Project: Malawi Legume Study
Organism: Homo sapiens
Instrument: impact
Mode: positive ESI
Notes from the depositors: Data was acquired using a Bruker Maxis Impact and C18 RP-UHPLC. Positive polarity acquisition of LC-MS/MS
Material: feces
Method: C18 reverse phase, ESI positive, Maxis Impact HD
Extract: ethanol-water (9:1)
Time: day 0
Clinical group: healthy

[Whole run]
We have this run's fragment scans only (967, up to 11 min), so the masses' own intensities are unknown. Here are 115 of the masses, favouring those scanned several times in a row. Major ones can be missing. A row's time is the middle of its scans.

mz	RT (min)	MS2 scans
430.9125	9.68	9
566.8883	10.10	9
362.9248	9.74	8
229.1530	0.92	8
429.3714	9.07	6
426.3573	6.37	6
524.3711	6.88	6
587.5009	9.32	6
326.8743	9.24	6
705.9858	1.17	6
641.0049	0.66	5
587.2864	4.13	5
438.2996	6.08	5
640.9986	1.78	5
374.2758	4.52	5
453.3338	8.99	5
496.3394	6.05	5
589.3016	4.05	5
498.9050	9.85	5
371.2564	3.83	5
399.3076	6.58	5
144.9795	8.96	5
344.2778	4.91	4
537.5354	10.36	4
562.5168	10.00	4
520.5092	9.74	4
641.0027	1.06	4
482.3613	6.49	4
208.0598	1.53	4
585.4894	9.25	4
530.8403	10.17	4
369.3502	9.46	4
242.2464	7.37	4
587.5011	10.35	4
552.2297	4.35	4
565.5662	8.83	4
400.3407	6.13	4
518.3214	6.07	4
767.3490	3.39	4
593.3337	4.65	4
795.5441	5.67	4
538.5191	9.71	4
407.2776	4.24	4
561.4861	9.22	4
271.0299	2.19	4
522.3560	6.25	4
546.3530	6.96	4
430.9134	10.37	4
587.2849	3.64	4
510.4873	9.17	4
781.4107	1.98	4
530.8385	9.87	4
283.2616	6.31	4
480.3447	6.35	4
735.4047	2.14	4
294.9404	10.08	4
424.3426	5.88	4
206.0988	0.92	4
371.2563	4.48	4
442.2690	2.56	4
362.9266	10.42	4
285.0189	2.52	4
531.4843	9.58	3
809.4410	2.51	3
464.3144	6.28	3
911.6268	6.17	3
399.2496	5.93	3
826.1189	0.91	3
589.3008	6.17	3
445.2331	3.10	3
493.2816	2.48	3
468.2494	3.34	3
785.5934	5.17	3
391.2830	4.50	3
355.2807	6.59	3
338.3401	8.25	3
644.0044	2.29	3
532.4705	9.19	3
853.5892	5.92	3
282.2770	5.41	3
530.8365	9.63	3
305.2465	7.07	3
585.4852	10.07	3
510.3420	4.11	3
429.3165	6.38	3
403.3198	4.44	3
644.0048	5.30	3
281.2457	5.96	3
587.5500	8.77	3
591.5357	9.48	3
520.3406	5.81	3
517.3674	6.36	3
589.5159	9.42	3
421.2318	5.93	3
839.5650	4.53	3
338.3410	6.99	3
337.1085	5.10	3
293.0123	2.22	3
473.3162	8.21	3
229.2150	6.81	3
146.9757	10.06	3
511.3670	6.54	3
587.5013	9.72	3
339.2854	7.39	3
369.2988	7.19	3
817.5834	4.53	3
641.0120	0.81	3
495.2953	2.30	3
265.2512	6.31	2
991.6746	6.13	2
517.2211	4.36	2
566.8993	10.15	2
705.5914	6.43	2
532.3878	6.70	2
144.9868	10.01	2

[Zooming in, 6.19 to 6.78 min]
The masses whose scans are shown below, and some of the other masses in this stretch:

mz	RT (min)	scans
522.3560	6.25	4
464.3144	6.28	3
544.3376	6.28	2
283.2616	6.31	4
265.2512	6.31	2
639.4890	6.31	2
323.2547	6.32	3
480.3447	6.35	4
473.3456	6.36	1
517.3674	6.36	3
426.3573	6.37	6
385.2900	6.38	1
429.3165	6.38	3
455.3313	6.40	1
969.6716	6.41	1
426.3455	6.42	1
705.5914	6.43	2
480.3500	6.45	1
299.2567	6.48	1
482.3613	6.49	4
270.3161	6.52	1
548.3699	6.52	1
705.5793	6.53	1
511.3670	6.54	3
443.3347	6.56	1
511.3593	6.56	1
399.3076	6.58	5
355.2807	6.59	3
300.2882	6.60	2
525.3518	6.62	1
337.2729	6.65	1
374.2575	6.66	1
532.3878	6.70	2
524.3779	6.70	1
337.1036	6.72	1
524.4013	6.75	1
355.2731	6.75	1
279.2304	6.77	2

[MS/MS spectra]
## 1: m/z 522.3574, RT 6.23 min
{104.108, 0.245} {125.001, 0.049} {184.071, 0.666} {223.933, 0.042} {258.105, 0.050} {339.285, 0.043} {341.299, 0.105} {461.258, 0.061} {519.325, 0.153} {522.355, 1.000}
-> Tentative composition C26H53NO7P+. Class: Glycerophospholipids.
Peak assignments: m/z 522.355 precursor | m/z 339.285 C21H39O3+ | m/z 104.108 C5H14NO+

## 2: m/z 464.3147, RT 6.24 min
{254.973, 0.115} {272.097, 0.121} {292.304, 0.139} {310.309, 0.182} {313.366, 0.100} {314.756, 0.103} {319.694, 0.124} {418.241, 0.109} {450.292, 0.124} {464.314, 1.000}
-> Ion formula C23H47NO6P+; adduct and structure open. A better scan would help confirm this.

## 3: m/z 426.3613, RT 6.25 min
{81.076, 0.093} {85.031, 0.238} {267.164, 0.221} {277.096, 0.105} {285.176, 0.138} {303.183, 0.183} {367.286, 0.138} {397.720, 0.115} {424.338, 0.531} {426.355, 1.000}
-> Ion formula C25H48NO4+; adduct and structure open. A better scan would help confirm this.

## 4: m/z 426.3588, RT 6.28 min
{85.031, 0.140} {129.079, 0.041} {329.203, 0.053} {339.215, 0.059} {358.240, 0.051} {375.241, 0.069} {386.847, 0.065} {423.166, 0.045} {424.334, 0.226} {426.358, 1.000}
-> Ion formula C25H48NO4+; adduct and structure open. A better scan would help confirm this.

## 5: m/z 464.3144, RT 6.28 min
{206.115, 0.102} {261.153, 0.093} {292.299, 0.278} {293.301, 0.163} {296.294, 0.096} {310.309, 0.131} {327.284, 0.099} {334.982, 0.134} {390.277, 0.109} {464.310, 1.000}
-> A weak lead: LPE O-18:2, C23H46NO6P, [M+H]+. A better scan would help confirm this.
Peak assignments: m/z 464.310 precursor | m/z 390.277 C20H41NO4P+ (loss of C3H6O2) | m/z 310.309 C20H40NO+ | m/z 296.294 C19H38NO+ | m/z 292.299 C20H38N+ | m/z 206.115 C12H16NO2+

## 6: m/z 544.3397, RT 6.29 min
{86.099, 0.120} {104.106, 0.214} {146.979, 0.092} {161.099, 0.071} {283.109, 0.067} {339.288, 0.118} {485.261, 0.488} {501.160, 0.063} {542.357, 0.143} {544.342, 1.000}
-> Tentative composition C26H52NNaO7P+. Class: Glycerophospholipids.
Peak assignments: m/z 544.342 precursor | m/z 485.261 C23H43NaO7P+ (loss of C3H9N) | m/z 104.106 C5H14NO+

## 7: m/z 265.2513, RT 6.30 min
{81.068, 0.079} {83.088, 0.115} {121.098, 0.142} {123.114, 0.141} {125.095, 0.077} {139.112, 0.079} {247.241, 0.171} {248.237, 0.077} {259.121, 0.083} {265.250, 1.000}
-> Tentative composition C18H33O+.

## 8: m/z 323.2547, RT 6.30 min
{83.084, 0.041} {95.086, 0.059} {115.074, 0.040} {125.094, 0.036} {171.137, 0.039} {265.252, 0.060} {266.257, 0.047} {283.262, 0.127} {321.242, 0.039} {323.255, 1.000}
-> Tentative composition C20H35O3+. A better scan would help confirm this.
Peak assignments: m/z 323.255 precursor | m/z 265.252 C18H33O+ (loss of C2H2O2) | m/z 171.137 C10H19O2+ | m/z 125.094 C8H13O+ | m/z 115.074 C6H11O2+ | m/z 95.086 C7H11+ | m/z 83.084 C6H11+
Possible structures for C20H34O3 [M+H]+ (probability): 6% C=CCCC(CC(C)C)C(=O)OC(=O)C(CCC=C)CC(C)C | 6% 2-butylhex-5-enoyl 2-butylhex-5-enoate, C=CCCC(CCCC)C(=O)OC(=O)C(CCC=C)CCCC | 5% 2-ethyloct-7-enoyl 2-ethyloct-7-enoate, C=CCCCCC(CC)C(=O)OC(=O)C(CC)CCCCC=C | 4% 2-propylhept-6-enoyl 2-propylhept-6-enoate, C=CCCCC(CCC)C(=O)OC(=O)C(CCC)CCCC=C | 79% none of these

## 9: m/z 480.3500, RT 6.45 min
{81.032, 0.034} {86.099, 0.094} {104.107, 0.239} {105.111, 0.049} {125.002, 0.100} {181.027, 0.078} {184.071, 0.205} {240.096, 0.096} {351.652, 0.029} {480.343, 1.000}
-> By mass alone: 104.107 C5H14NO+.

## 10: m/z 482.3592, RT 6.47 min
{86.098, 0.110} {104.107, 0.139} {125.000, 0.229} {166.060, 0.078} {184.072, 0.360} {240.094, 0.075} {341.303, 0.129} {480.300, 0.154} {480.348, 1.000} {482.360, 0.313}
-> Ion formula C24H53NO6P+; adduct and structure open. A better scan would help confirm this.

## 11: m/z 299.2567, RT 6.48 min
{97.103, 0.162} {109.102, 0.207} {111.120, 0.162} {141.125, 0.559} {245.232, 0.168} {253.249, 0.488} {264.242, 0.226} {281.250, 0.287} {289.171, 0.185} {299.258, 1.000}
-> Tentative composition C18H35O3+.

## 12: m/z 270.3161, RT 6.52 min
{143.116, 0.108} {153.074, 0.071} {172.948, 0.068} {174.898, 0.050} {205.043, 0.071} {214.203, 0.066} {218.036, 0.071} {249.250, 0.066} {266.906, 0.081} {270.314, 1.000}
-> Ion formula C18H40N+; adduct and structure open. A better scan would help confirm this.

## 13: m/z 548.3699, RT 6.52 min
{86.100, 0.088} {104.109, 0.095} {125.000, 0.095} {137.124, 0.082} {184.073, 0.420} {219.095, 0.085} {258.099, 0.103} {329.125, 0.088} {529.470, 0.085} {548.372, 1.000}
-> A weak lead: LPC 20:2, C28H54NO7P, [M+H]+.

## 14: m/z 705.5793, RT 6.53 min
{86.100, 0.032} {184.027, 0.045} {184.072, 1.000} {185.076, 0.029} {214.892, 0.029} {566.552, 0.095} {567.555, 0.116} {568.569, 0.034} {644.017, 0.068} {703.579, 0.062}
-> A weak lead: SM 34:0;O2, C39H81N2O6P, [M+H]+. A better scan would help confirm this.
Peak assignments: m/z 566.552 C36H72NO3+ | m/z 184.072 C5H15NO4P+

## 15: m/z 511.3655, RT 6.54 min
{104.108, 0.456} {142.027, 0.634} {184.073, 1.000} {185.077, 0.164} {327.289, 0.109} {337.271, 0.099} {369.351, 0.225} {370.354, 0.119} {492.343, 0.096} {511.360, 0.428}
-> By mass alone: 104.108 C5H14NO+.

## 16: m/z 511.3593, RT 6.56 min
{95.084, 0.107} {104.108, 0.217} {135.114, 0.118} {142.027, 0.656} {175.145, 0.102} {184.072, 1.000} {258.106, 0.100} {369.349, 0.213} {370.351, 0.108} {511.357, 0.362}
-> By mass alone: 104.108 C5H14NO+.

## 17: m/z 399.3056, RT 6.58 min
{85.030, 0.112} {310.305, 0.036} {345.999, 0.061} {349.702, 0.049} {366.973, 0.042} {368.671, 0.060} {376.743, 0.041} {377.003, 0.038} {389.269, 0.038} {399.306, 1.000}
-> Ion formula C21H44NaO5+; adduct and structure open. Another ion of the same compound would help confirm this.

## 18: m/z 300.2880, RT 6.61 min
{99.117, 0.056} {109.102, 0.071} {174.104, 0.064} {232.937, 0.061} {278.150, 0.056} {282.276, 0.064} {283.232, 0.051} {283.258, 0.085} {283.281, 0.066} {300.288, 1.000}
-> Tentative composition C18H38NO2+.

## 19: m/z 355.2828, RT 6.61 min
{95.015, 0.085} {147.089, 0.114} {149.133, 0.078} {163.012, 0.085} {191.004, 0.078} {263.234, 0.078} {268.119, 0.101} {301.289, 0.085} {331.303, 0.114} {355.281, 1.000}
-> Ion formula C21H39O4+; adduct and structure open. A better scan would help confirm this.

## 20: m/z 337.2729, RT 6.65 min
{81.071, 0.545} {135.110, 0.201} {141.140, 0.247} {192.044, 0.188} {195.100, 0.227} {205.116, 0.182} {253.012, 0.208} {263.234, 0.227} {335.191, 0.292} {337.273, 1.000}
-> Tentative composition C21H37O3+.

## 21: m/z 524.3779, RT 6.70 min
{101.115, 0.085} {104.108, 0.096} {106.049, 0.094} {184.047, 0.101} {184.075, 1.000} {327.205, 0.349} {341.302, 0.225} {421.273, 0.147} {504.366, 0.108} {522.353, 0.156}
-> By mass alone: 106.049 C3H8NO3+, 104.108 C5H14NO+.

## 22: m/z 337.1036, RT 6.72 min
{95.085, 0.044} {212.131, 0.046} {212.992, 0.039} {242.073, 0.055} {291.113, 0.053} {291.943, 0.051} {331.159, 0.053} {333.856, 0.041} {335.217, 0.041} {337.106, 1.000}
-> Ion formula C18H18NaO5+; adduct and structure open. Another ion of the same compound would help confirm this.

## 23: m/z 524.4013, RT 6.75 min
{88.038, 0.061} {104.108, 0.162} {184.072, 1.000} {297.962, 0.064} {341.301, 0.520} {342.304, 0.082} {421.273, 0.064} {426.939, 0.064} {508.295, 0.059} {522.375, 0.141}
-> Tentative composition C27H59NO6P+.
Peak assignments: m/z 341.301 C21H41O3+ | m/z 184.072 C5H15NO4P+ | m/z 104.108 C5H14NO+ | m/z 88.038 C3H6NO2+
Possible structures for C27H58NO6P [M+H]+ (probability): 46% Edelfosine, CCCCCCCCCCCCCCCCCCOCC(COP(=O)([O-])OCC[N+](C)(C)C)OC | 54% none of these

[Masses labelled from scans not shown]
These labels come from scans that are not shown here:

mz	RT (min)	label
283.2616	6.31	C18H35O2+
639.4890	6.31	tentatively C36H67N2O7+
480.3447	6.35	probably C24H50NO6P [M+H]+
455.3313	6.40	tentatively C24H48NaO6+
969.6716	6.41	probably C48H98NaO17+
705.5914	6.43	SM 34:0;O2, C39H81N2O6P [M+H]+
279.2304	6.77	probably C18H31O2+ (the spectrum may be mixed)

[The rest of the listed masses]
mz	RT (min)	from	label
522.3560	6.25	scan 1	tentatively C26H53NO7P+
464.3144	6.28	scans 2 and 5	tentatively LPE O-18:2, C23H46NO6P [M+H]+
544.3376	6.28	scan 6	tentatively C26H52NNaO7P+
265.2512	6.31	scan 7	tentatively C18H33O+
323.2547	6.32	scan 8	tentatively C20H35O3+
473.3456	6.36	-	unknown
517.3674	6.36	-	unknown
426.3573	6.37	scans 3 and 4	probably C25H48NO4+
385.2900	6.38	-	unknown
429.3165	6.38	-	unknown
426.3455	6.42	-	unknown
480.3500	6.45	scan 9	unknown
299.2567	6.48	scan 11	tentatively C18H35O3+
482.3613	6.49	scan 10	probably C24H53NO6P+
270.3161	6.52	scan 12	probably C18H40N+
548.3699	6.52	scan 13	tentatively LPC 20:2, C28H54NO7P [M+H]+
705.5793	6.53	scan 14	tentatively SM 34:0;O2, C39H81N2O6P [M+H]+
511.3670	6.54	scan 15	unknown
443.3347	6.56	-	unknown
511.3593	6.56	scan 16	unknown
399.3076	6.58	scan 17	probably C21H44NaO5+
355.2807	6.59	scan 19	probably C21H39O4+
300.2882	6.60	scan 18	tentatively C18H38NO2+
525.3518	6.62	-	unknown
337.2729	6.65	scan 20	tentatively C21H37O3+
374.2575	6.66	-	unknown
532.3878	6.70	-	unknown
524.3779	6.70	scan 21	unknown
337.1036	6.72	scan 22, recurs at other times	probably C18H18NaO5+ (perhaps background, or a peak's tail)
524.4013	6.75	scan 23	tentatively C27H59NO6P+
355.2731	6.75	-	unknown